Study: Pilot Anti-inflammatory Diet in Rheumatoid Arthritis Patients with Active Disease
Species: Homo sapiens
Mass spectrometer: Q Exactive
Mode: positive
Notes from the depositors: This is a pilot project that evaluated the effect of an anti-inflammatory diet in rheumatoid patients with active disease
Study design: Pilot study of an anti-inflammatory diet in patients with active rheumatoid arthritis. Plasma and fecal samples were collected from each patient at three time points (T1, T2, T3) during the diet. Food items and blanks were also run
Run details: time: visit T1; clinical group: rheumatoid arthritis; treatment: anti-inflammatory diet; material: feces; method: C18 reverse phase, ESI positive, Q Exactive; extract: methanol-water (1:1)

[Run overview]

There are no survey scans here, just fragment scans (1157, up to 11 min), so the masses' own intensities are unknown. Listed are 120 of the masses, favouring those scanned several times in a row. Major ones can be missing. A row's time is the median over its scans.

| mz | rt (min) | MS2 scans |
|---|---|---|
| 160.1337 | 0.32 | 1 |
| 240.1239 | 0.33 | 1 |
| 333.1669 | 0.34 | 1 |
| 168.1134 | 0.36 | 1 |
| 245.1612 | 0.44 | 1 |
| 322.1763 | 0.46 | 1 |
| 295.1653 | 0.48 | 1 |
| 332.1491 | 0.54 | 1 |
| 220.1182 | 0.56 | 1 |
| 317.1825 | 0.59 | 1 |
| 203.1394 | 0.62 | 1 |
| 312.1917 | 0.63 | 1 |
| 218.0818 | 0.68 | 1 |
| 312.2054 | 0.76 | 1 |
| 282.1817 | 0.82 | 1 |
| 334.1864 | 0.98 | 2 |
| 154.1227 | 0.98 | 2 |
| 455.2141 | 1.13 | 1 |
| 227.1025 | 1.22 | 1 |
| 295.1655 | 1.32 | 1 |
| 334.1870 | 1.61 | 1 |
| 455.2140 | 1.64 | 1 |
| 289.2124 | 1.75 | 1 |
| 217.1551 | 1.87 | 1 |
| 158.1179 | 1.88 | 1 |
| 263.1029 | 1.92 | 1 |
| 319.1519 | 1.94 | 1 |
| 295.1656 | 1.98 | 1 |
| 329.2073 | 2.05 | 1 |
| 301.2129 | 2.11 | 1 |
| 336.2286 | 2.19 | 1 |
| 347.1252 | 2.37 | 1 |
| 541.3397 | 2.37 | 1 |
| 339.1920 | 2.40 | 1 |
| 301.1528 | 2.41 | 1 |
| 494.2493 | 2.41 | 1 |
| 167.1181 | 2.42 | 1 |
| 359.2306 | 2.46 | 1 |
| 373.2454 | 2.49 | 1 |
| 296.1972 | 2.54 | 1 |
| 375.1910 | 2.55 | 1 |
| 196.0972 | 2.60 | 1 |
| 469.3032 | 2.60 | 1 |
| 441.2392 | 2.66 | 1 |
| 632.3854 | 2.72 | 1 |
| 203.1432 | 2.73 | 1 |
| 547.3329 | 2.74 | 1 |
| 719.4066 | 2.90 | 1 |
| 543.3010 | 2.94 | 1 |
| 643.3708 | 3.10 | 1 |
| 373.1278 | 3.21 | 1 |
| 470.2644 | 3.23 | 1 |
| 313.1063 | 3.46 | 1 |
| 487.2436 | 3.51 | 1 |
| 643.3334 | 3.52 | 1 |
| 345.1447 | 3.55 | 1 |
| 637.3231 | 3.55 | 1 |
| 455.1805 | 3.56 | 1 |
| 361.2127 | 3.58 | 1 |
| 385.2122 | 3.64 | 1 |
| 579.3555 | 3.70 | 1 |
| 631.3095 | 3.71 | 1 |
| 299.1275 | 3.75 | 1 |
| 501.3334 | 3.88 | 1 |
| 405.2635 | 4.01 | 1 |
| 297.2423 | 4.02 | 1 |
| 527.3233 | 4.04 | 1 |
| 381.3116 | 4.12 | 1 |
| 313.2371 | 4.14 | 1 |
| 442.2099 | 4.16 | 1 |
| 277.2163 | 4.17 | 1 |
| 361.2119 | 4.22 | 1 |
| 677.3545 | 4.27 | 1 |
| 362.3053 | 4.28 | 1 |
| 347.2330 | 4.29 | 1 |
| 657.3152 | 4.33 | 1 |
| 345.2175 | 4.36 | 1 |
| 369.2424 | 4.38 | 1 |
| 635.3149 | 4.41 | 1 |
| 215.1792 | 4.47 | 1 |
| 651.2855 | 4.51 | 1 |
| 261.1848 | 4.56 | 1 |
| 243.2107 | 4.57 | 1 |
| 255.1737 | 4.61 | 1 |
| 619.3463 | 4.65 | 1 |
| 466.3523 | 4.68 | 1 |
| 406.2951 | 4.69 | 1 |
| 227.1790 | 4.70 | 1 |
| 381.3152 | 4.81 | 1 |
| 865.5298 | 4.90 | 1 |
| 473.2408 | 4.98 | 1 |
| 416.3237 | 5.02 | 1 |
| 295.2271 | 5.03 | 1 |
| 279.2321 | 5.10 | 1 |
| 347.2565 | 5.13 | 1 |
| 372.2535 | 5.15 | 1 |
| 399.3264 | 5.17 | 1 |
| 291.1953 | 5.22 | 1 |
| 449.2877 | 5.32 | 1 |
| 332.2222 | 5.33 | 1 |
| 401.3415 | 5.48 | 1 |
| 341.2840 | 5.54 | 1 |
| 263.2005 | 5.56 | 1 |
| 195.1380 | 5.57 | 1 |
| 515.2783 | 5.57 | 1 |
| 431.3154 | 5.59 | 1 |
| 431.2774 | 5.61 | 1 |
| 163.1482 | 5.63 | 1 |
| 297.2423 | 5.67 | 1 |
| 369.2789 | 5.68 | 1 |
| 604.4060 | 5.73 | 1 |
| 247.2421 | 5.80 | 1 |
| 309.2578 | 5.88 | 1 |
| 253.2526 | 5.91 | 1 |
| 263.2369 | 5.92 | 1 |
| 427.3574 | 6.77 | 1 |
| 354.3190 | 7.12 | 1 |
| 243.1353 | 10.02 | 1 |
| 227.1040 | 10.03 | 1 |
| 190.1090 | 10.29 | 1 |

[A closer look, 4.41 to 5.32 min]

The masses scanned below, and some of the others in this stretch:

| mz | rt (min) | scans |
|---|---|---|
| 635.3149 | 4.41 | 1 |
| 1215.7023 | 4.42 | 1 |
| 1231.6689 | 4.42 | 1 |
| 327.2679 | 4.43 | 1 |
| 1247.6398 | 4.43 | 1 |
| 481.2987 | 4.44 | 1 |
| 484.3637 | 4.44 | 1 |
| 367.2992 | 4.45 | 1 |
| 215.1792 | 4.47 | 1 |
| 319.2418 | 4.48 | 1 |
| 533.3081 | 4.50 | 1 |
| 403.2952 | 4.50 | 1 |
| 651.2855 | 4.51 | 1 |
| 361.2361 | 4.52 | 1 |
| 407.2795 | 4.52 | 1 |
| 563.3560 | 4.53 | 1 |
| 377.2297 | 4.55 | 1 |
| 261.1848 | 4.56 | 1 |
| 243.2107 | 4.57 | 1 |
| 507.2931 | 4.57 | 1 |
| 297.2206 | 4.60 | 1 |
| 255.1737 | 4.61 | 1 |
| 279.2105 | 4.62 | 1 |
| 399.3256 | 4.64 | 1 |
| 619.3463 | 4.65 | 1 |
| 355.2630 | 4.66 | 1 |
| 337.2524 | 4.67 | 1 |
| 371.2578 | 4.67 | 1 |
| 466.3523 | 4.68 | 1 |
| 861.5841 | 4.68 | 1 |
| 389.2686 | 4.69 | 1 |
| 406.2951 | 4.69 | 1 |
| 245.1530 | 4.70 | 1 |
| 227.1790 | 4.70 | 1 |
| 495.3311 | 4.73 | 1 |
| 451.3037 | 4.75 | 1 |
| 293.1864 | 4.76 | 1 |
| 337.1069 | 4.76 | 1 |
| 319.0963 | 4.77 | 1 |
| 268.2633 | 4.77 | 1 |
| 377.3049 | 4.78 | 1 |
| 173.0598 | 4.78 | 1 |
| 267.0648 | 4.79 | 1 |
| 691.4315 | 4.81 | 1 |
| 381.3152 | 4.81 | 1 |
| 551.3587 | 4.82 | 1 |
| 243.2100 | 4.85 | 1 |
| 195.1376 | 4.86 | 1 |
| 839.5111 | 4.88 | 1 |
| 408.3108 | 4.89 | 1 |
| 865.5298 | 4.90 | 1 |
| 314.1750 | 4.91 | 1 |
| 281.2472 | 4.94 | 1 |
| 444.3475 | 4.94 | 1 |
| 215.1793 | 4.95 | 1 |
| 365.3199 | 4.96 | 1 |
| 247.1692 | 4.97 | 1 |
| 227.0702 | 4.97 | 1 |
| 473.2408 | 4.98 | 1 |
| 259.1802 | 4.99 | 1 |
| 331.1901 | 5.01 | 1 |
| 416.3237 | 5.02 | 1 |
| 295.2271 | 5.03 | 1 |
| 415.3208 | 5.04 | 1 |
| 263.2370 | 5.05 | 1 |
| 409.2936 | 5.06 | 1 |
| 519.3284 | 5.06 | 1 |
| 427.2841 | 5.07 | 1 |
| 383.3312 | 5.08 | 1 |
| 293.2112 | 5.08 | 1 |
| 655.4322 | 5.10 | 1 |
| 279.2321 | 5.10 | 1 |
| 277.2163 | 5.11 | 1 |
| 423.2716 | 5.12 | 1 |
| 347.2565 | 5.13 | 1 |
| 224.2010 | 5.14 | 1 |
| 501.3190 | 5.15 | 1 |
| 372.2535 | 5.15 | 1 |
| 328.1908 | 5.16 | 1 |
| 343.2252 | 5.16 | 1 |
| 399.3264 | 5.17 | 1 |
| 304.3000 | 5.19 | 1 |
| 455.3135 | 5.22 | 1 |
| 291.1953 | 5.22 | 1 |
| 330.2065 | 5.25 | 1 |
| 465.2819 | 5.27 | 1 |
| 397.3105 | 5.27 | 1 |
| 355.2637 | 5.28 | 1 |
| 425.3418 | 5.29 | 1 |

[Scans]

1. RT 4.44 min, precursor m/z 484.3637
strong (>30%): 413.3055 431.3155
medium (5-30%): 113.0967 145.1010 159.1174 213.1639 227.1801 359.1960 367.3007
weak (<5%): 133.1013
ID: Likely formula C27H46O6 ([M+NH4]+, ion C27H50NO6+). (p = 0.91).
Possible structures for C27H46O6 [M+NH4]+ (probability): 17% CC(CCC(O)C(C)C(=O)O)C1CCC2C3C(O)CC4CC(O)CCC4(C)C3CC(O)C12C; 9% CC(CCCC(C)(O)C(=O)O)C1CCC2C3C(O)CC4CC(O)CCC4(C)C3CC(O)C12C; 5% CC(CCCC(C)C1CCC2C3C(O)CC4CC(O)C(O)CC4(C)C3CC(O)C12C)C(=O)O; 4% CC(CC(O)CC(C)C1CCC2C3C(O)CC4CC(O)CCC4(C)C3CC(O)C12C)C(=O)O; 3% CC(CCC(O)C(C)C(=O)O)C1C(O)CC2C3C(O)CC4CC(O)CCC4(C)C3CCC21C; 62% none of these
Assigned peaks: 431.3155: C27H43O4+ (2 H2O + NH3 lost); 413.3055: C27H41O3+; 367.3007: C26H39O+; 227.1801: C17H23+; 213.1639: C16H21+; 159.1174: C12H15+; 145.1010: C11H13+; 133.1013: C10H13+; 113.0967: C7H13O+

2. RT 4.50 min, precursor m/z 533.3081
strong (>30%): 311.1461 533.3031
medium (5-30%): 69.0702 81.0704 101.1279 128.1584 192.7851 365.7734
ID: By mass alone: 81.0704 C6H9+, 69.0702 C5H9+. Formula: undetermined. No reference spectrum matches.

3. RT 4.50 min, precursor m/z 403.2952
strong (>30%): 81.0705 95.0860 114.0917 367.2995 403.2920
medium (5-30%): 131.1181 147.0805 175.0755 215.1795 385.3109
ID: By mass alone: 131.1181 C6H15N2O+, 114.0917 C6H12NO+, 95.0860 C7H11+, 81.0705 C6H9+. Formula: undetermined. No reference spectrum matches.

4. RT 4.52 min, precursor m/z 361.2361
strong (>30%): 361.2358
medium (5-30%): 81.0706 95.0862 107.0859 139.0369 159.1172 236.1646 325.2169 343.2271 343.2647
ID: Precursor loses H2O to 343.2271. By mass alone: 159.1172 C12H15+, 107.0859 C8H11+, 95.0862 C7H11+, 81.0706 C6H9+. Formula: undetermined. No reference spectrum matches.

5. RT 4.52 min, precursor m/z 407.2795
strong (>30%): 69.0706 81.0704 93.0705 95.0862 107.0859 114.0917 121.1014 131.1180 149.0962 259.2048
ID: Composition C24H39O5+; not identified further. (p = 0.98).
Assigned peaks: 149.0962: C10H13O+; 121.1014: C9H13+; 107.0859: C8H11+; 95.0862: C7H11+; 93.0705: C7H9+; 81.0704: C6H9+; 69.0706: C5H9+

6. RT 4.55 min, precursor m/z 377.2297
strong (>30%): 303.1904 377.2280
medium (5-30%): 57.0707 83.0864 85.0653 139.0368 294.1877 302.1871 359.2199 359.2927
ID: Likely formula C20H34O5 ([M+Na]+, ion C20H34NaO5+). (p = 0.74).
Possible structures for C20H34O5 [M+Na]+ (probability): 10% dinoprost, CCCCCC(O)C=CC1C(O)CC(O)C1CC=CCCCC(=O)O; 5% PGD1, CCCCCC(O)C=CC1C(=O)CC(O)C1CCCCCCC(=O)O; 3% alprostadil, CCCCCC(O)C=CC1C(O)CC(=O)C1CCCCCCC(=O)O; 82% none of these
Assigned peaks: 377.2280: C20H34NaO5+ precursor; 359.2199: C20H32NaO4+ (H2O lost); 139.0368: C5H8NaO3+; 85.0653: C5H9O+; 83.0864: C6H11+; 57.0707: C4H9+

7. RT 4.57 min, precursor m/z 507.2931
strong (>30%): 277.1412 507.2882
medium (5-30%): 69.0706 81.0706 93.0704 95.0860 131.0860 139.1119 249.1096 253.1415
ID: By mass alone: 139.1119 C9H15O+, 131.0860 C10H11+, 95.0860 C7H11+, 93.0704 C7H9+, 81.0706 C6H9+, 69.0706 C5H9+. Tentative formulas, best first: C26H44NaO8+ 0.16. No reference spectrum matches.

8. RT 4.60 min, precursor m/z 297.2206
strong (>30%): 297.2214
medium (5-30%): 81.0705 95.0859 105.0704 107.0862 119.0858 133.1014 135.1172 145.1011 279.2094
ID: Tentative composition C21H29O+. (p = 0.77).
Possible structures for C21H28O [M+H]+ (probability): 11% C#CC1(O)CCC2C3CC=C4C=CCCC4C3CCC21CC; 89% none of these
Assigned peaks: 297.2214: C21H29O+ precursor; 145.1011: C11H13+; 135.1172: C10H15+; 133.1014: C10H13+; 119.0858: C9H11+; 107.0862: C8H11+; 105.0704: C8H9+; 95.0859: C7H11+; 81.0705: C6H9+

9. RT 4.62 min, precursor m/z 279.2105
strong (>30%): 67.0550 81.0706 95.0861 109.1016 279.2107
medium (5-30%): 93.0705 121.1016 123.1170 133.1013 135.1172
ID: Tentative composition C21H27+. Another ion of the same compound would help confirm this. (p = 0.73).
Assigned peaks: 279.2107: C21H27+ precursor; 135.1172: C10H15+; 133.1013: C10H13+; 123.1170: C9H15+; 121.1016: C9H13+; 109.1016: C8H13+; 95.0861: C7H11+; 93.0705: C7H9+; 81.0706: C6H9+; 67.0550: C5H7+

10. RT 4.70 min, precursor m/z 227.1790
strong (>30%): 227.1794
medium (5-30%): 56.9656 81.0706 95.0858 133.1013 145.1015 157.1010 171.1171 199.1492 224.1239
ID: Composition C17H23+; not identified further. (p = 1.00).
Assigned peaks: 227.1794: C17H23+ precursor; 199.1492: C15H19+ (C2H4 lost); 171.1171: C13H15+ (C4H8 lost); 157.1010: C12H13+ (C5H10 lost); 145.1015: C11H13+ (C6H10 lost); 133.1013: C10H13+ (C7H10 lost); 95.0858: C7H11+; 81.0706: C6H9+

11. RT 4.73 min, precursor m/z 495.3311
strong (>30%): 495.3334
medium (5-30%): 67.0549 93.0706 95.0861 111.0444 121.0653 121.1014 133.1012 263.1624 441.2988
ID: Tentative composition C28H47O7+. (p = 0.79).
Assigned peaks: 495.3334: C28H47O7+ precursor; 133.1012: C10H13+; 121.1014: C9H13+; 121.0653: C8H9O+; 111.0444: C6H7O2+; 95.0861: C7H11+; 93.0706: C7H9+; 67.0549: C5H7+

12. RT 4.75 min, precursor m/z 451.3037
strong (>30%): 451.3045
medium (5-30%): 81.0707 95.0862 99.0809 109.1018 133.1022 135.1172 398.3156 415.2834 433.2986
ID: Precursor loses 2 H2O to 415.2834. By mass alone: 135.1172 C10H15+, 133.1022 C10H13+, 109.1018 C8H13+, 99.0809 C6H11O+, 95.0862 C7H11+, 81.0707 C6H9+. Formula: undetermined. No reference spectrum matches.

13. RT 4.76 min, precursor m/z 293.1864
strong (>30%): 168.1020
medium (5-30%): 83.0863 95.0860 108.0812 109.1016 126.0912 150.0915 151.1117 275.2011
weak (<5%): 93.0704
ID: Composition C16H25N2O3+; not identified further. This scan alone may not settle the call. (p = 0.95).
Assigned peaks: 168.1020: C9H14NO2+; 151.1117: C10H15O+; 150.0915: C9H12NO+; 126.0912: C7H12NO+; 109.1016: C8H13+; 108.0812: C7H10N+; 95.0860: C7H11+; 93.0704: C7H9+; 83.0863: C6H11+

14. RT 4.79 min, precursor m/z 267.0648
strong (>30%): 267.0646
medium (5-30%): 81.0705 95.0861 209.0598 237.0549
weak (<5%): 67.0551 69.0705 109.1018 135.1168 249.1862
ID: Likely formula C16H10O4 ([M+H]+, ion C16H11O4+). (p = 0.77).
Assigned peaks: 267.0646: C16H11O4+ precursor; 237.0549: C15H9O3+ (CH2O lost); 209.0598: C14H9O2+ (C2H2O2 lost)

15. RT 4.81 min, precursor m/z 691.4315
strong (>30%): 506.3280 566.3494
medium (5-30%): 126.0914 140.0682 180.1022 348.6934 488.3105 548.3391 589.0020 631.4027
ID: Formula: undetermined. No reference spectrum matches.

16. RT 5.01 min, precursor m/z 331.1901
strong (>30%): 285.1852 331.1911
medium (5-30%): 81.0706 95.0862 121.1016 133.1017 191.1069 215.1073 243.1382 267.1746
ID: [M+H]+ of C20H26O4; a weak lead is Carnosol, CC(C)c1cc2c(c(O)c1O)C13CCCC(C)(C)C1CC2OC3=O or something close to it. (p = 0.56).
Possible structures for C20H26O4 [M+H]+ (probability): 33% Carnosol, CC(C)c1cc2c(c(O)c1O)C13CCCC(C)(C)C1CC2OC3=O; 15% CC(C)c1cc(O)c2c(c1O)C1CC3C(C)(C)CCCC23C(=O)O1; 6% CC(C)c1cc2c(c(O)c1O)C1(C(=O)O)CCCC3(C)CC31CC2; 5% CC(C)c1cc2c(c(O)c1O)C1C3CCC(C)(C)C1CC2OC3=O; 3% CC(C)C1=CC(=O)C2=C(CCC3C(C)(C)CCCC23C(=O)O)C1=O; 38% none of these
Assigned peaks: 331.1911: C20H27O4+ precursor; 285.1852: C19H25O2+ (CH2O2 lost); 267.1746: C19H23O+ (CH2O2 + H2O lost); 243.1382: C16H19O2+ (C4H8O2 lost); 215.1073: C14H15O2+; 191.1069: C12H15O2+; 133.1017: C10H13+; 121.1016: C9H13+; 95.0862: C7H11+; 81.0706: C6H9+

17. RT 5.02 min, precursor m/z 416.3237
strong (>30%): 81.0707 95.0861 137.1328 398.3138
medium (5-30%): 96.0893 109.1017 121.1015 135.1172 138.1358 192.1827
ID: Tentative composition C27H43O3+. The selected precursor is its M+1 isotope peak. (p = 0.76)

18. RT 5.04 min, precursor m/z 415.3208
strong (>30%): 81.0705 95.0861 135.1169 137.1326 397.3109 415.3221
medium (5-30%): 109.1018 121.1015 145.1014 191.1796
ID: Likely trihydroxycholestanoic acid, CC(CCCC(C)C1CCC2C3C(O)CC4CC(O)CCC4(C)C3CC(O)C12C)C(=O)O or a close isomer (C27H46O5, [M+H-2H2O]+). (p = 0.77).
Possible structures for C27H46O5 [M+H-2H2O]+ (probability): 19% trihydroxycholestanoic acid, CC(CCCC(C)C1CCC2C3C(O)CC4CC(O)CCC4(C)C3CC(O)C12C)C(=O)O; 6% CC(CCCC(C)C1CC(O)C2C3C(O)CC4CC(O)CCC4(C)C3CCC12C)C(=O)O; 4% CCC1C(O)C2C(CC(O)C3(C)C(C(C)CC(C)C(=O)O)CCC23)C2(C)CCC(O)CC12; 71% none of these
Assigned peaks: 415.3221: C27H43O3+ precursor; 397.3109: C27H41O2+ (H2O lost); 191.1796: C14H23+; 145.1014: C11H13+; 137.1326: C10H17+; 135.1169: C10H15+; 121.1015: C9H13+; 109.1018: C8H13+; 95.0861: C7H11+; 81.0705: C6H9+

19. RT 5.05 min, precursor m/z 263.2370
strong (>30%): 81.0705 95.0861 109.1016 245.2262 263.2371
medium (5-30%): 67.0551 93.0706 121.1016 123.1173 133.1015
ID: Composition C18H31O+; not identified further. (p = 1.00). Likely class: Fatty Acyls.
Assigned peaks: 263.2371: C18H31O+ precursor; 245.2262: C18H29+ (H2O lost); 133.1015: C10H13+; 123.1173: C9H15+; 121.1016: C9H13+; 109.1016: C8H13+; 95.0861: C7H11+; 93.0706: C7H9+; 81.0705: C6H9+; 67.0551: C5H7+

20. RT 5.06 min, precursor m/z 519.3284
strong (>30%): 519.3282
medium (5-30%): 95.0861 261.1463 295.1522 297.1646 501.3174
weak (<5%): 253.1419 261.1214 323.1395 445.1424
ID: Tentative composition C28H48NaO7+. (p = 0.53).
Assigned peaks: 519.3282: C28H48NaO7+ precursor; 295.1522: C14H24NaO5+; 261.1463: C14H22NaO3+; 253.1419: C12H22NaO4+; 95.0861: C7H11+

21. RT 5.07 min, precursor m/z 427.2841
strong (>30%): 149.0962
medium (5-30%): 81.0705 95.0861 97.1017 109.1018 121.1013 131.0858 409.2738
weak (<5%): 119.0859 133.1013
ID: Tentative composition C27H39O4+. (p = 0.55).
Assigned peaks: 409.2738: C27H37O3+ (H2O lost); 149.0962: C10H13O+; 133.1013: C10H13+; 131.0858: C10H11+; 121.1013: C9H13+; 119.0859: C9H11+; 109.1018: C8H13+; 97.1017: C7H13+; 95.0861: C7H11+; 81.0705: C6H9+

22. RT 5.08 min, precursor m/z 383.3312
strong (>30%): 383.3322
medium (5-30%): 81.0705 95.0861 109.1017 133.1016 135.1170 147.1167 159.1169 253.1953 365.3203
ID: Composition C27H43O+; not identified further. (p = 1.00).
Possible structures (probability): 6% CC(C)=CCCC(C)C1CCC2C3C(O)CC4CC(O)CCC4(C)C3CC(O)C12C as [M+H-2H2O]+; 4% 7-dehydrodesmosterol, CC(C)=CCCC(C)C1CCC2C3=CC=C4CC(O)CCC4(C)C3CCC21C as [M+H]+; 90% none of these
Assigned peaks: 383.3322: C27H43O+ precursor; 365.3203: C27H41+ (H2O lost); 253.1953: C19H25+; 159.1169: C12H15+; 147.1167: C11H15+; 135.1170: C10H15+; 133.1016: C10H13+; 109.1017: C8H13+; 95.0861: C7H11+; 81.0705: C6H9+

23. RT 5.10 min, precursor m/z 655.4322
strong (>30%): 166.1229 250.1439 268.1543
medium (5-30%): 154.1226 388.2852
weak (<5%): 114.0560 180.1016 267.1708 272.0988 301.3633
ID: By mass alone: 166.1229 C10H16NO+. Tentative formulas, best first: C38H59N2O7+ 0.26. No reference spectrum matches.

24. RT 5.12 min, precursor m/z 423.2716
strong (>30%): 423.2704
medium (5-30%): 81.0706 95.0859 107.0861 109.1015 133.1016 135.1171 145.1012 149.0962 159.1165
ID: By mass alone: 159.1165 C12H15+, 145.1012 C11H13+, 135.1171 C10H15+, 133.1016 C10H13+, 109.1015 C8H13+, 107.0861 C8H11+, 95.0859 C7H11+, 81.0706 C6H9+. Tentative formulas, best first: C22H40NaO6+ 0.18. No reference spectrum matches. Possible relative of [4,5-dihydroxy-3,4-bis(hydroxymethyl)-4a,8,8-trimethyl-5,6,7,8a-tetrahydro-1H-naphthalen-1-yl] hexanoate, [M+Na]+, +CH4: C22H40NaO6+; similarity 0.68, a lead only.

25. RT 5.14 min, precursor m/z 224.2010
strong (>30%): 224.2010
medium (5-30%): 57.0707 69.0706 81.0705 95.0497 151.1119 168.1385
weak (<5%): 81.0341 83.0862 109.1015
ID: [M+H]+, C14H25NO, C(C=CC(=O)NCC(C)C)=CCCCCC, Pellitorine [level 2] Regioisomers cannot be ruled out by MS2.
Assigned peaks: 224.2010: C14H26NO+ precursor; 168.1385: C10H18NO+ (C4H8 lost); 151.1119: C10H15O+ (*C(=O)C=CC=CCCCCC); 109.1015: C8H13+; 95.0497: C6H7O+; 83.0862: C6H11+; 81.0705: C6H9+; 81.0341: C5H5O+; 69.0706: C5H9+; 57.0707: C4H9+

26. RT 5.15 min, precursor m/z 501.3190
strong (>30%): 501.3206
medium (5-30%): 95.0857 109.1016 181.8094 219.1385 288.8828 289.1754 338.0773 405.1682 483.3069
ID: Tentative composition C28H46NaO6+. Another ion of the same compound would help confirm this. (p = 0.60).
Assigned peaks: 501.3206: C28H46NaO6+ precursor; 483.3069: C28H44NaO5+ (H2O lost); 219.1385: C14H19O2+; 109.1016: C8H13+; 95.0857: C7H11+

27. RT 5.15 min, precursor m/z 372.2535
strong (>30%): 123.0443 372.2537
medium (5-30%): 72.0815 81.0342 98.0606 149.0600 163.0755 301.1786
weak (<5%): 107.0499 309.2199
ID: Likely formula C23H33NO3 ([M+H]+, ion C23H34NO3+). (p = 0.86).
Possible structures for C23H33NO3 [M+H]+ (probability): 17% O=C(C=CC=CCCCCCCCCc1ccc(O)c(O)c1)N1CCCC1 (in silico); 83% none of these
Assigned peaks: 372.2537: C23H34NO3+ precursor; 163.0755: C10H11O2+; 149.0600: C9H9O2+; 123.0443: C7H7O2+; 107.0499: C7H7O+; 98.0606: C5H8NO+; 81.0342: C5H5O+; 72.0815: C4H10N+

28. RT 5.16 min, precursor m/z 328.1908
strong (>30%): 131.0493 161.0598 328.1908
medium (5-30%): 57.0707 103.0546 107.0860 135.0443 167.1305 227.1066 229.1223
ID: Composition C20H26NO3+; not identified further. (p = 1.00).
Assigned peaks: 328.1908: C20H26NO3+ precursor; 229.1223: C15H17O2+ (C5H9NO lost); 227.1066: C15H15O2+; 161.0598: C10H9O2+; 135.0443: C8H7O2+; 131.0493: C9H7O+; 107.0860: C8H11+; 103.0546: C8H7+; 57.0707: C4H9+

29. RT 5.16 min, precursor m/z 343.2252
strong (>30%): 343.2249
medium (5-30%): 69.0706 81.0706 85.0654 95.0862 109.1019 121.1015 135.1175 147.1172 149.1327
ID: Tentative composition C20H32NaO3+. (p = 0.53).
Assigned peaks: 343.2249: C20H32NaO3+ precursor; 149.1327: C11H17+; 147.1172: C11H15+; 135.1175: C10H15+; 121.1015: C9H13+; 109.1019: C8H13+; 95.0862: C7H11+; 85.0654: C5H9O+; 81.0706: C6H9+; 69.0706: C5H9+

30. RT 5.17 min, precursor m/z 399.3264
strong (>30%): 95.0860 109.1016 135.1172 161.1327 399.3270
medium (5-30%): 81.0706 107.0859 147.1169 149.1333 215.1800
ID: By mass alone: 161.1327 C12H17+, 149.1333 C11H17+, 147.1169 C11H15+, 135.1172 C10H15+, 109.1016 C8H13+, 107.0859 C8H11+, 95.0860 C7H11+, 81.0706 C6H9+. Formula: undetermined. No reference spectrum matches.

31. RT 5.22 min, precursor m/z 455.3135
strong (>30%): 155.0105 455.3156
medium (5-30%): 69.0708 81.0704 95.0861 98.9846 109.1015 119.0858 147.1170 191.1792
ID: By mass alone: 147.1170 C11H15+, 119.0858 C9H11+, 109.1015 C8H13+, 95.0861 C7H11+, 81.0704 C6H9+, 69.0708 C5H9+. Formula: undetermined. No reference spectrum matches.

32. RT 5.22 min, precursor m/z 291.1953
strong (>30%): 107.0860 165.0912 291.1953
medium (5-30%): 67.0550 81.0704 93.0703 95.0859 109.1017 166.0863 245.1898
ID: Composition C18H27O3+; not identified further. (p = 0.99).
Assigned peaks: 291.1953: C18H27O3+ precursor; 245.1898: C17H25O+ (CH2O2 lost); 165.0912: C10H13O2+; 109.1017: C8H13+; 107.0860: C8H11+; 95.0859: C7H11+; 93.0703: C7H9+; 81.0704: C6H9+; 67.0550: C5H7+

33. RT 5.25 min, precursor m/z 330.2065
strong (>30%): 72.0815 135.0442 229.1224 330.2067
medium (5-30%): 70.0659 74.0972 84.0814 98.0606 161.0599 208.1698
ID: Tentatively Piperamide-C9:1, O=C(CCCCCCC=Cc1ccc2c(c1)OCO2)N1CCCC1 (C20H27NO3, [M+H]+). (p = 0.66). Likely class: Benzodioxoles.
Possible structures for C20H27NO3 [M+H]+ (probability): 66% Piperamide-C9:1, O=C(CCCCCCC=Cc1ccc2c(c1)OCO2)N1CCCC1; 34% none of these
Assigned peaks: 330.2067: C20H28NO3+ precursor; 229.1224: C15H17O2+; 208.1698: C13H22NO+; 161.0599: C10H9O2+; 135.0442: C8H7O2+; 98.0606: C5H8NO+; 84.0814: C5H10N+; 74.0972: C4H12N+; 72.0815: C4H10N+; 70.0659: C4H8N+

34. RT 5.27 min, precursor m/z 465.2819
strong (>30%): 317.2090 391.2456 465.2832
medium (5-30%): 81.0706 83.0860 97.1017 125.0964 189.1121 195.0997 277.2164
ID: By mass alone: 125.0964 C8H13O+, 97.1017 C7H13+, 83.0860 C6H11+, 81.0706 C6H9+. Formula: undetermined. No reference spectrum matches.

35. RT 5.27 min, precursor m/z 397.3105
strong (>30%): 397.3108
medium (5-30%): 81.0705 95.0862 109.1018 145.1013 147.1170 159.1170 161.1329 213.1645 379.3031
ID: Composition C27H41O2+; not identified further. (p = 1.00).
Assigned peaks: 397.3108: C27H41O2+ precursor; 213.1645: C16H21+; 161.1329: C12H17+; 159.1170: C12H15+; 147.1170: C11H15+; 145.1013: C11H13+; 109.1018: C8H13+; 95.0862: C7H11+; 81.0705: C6H9+

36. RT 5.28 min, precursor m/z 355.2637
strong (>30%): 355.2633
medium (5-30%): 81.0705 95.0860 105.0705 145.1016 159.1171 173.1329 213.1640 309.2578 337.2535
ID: Composition C24H35O2+; not identified further. (p = 1.00). Likely class: Steroids and steroid derivatives.
Assigned peaks: 355.2633: C24H35O2+ precursor; 337.2535: C24H33O+ (H2O lost); 309.2578: C23H33+ (CH2O2 lost); 213.1640: C16H21+; 173.1329: C13H17+; 159.1171: C12H15+; 145.1016: C11H13+; 105.0705: C8H9+; 95.0860: C7H11+; 81.0705: C6H9+

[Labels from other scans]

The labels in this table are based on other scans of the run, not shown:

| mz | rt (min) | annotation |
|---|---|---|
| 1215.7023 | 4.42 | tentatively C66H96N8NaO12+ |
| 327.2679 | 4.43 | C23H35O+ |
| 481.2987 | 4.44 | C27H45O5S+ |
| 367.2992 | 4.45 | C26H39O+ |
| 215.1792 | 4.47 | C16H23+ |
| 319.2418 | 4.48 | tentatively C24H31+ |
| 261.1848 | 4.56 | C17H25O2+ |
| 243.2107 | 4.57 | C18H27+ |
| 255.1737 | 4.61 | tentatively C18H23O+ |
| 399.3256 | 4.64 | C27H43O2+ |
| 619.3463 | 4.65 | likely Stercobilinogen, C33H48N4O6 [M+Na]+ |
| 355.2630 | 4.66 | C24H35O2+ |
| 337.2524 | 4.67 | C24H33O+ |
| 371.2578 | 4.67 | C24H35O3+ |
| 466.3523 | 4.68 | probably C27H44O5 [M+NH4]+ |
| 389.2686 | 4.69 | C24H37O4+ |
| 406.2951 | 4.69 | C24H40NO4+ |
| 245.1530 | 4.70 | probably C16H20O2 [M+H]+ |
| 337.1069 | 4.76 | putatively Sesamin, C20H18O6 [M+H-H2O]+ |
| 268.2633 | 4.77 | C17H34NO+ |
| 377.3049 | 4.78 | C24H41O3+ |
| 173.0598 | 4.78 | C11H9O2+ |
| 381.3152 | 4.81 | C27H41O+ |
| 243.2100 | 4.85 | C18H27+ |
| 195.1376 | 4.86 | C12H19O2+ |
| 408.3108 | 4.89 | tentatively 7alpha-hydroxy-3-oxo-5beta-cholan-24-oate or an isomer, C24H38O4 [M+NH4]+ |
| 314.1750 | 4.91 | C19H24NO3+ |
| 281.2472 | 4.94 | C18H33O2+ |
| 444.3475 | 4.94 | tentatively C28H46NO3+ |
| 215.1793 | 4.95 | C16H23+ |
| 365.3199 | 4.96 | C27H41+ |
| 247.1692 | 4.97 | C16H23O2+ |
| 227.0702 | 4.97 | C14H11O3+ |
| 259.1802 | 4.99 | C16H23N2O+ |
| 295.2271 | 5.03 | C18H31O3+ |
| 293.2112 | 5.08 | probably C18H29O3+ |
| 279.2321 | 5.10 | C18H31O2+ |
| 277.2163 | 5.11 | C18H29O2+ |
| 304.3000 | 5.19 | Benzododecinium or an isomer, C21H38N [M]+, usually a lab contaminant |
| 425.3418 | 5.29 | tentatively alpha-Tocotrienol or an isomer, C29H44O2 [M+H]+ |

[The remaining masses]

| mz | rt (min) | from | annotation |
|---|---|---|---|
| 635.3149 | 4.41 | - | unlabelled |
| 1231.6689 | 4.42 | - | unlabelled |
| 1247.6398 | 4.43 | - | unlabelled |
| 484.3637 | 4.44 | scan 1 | probably C27H46O6 [M+NH4]+ |
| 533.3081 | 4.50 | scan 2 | unlabelled |
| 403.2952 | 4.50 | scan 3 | unlabelled |
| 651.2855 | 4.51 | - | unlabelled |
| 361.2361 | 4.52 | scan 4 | unlabelled |
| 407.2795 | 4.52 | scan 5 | C24H39O5+ |
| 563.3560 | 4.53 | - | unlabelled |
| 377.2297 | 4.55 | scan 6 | probably C20H34O5 [M+Na]+ |
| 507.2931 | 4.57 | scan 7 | unlabelled |
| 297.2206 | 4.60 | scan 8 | tentatively C21H29O+ |
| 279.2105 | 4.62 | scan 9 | tentatively C21H27+ |
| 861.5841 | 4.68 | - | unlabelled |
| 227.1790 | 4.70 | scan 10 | C17H23+ |
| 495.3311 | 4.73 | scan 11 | tentatively C28H47O7+ |
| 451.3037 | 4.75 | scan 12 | unlabelled |
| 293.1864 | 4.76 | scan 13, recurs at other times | probably C16H25N2O3+ (perhaps background, or a peak's tail) |
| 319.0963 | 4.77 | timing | probably [M+H-2H2O]+ of the molecule that gives 337.1069 (putatively Sesamin) |
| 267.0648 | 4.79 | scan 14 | probably C16H10O4 [M+H]+ |
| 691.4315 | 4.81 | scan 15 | unlabelled |
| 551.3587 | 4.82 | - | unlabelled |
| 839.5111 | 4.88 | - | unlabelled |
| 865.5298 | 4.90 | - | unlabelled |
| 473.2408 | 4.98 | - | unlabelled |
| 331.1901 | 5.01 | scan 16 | tentatively Carnosol or an isomer, C20H26O4 [M+H]+ |
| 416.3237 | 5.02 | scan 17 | perhaps an isotope peak of C27H43O3+ |
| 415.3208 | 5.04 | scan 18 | likely trihydroxycholestanoic acid or an isomer, C27H46O5 [M+H-2H2O]+ |
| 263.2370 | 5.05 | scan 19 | C18H31O+ |
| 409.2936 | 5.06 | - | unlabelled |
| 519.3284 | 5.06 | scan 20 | tentatively C28H48NaO7+ |
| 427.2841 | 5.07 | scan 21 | tentatively C27H39O4+ |
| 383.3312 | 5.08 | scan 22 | C27H43O+ |
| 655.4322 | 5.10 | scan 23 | unlabelled |
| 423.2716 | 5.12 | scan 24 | unlabelled |
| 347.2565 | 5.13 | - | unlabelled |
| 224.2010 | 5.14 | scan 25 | putatively Pellitorine, C14H25NO [M+H]+ |
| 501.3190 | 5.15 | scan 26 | tentatively C28H46NaO6+ |
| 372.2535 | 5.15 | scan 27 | probably C23H33NO3 [M+H]+ |
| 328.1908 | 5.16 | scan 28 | C20H26NO3+ |
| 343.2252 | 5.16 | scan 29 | tentatively C20H32NaO3+ |
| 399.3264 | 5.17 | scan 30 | unlabelled |
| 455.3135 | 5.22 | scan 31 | unlabelled |
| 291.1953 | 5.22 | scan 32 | C18H27O3+ |
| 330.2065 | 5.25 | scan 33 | tentatively Piperamide-C9:1, C20H27NO3 [M+H]+ |
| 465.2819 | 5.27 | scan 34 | unlabelled |
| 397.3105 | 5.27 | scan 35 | C27H41O2+ |
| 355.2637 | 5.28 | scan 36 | C24H35O2+ |

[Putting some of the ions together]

- At 4.76 min, 2 masses probably come from one molecule, putatively Sesamin (C20H18O6): 337.1069 [M+H-H2O]+ and 319.0963 [M+H-2H2O]+.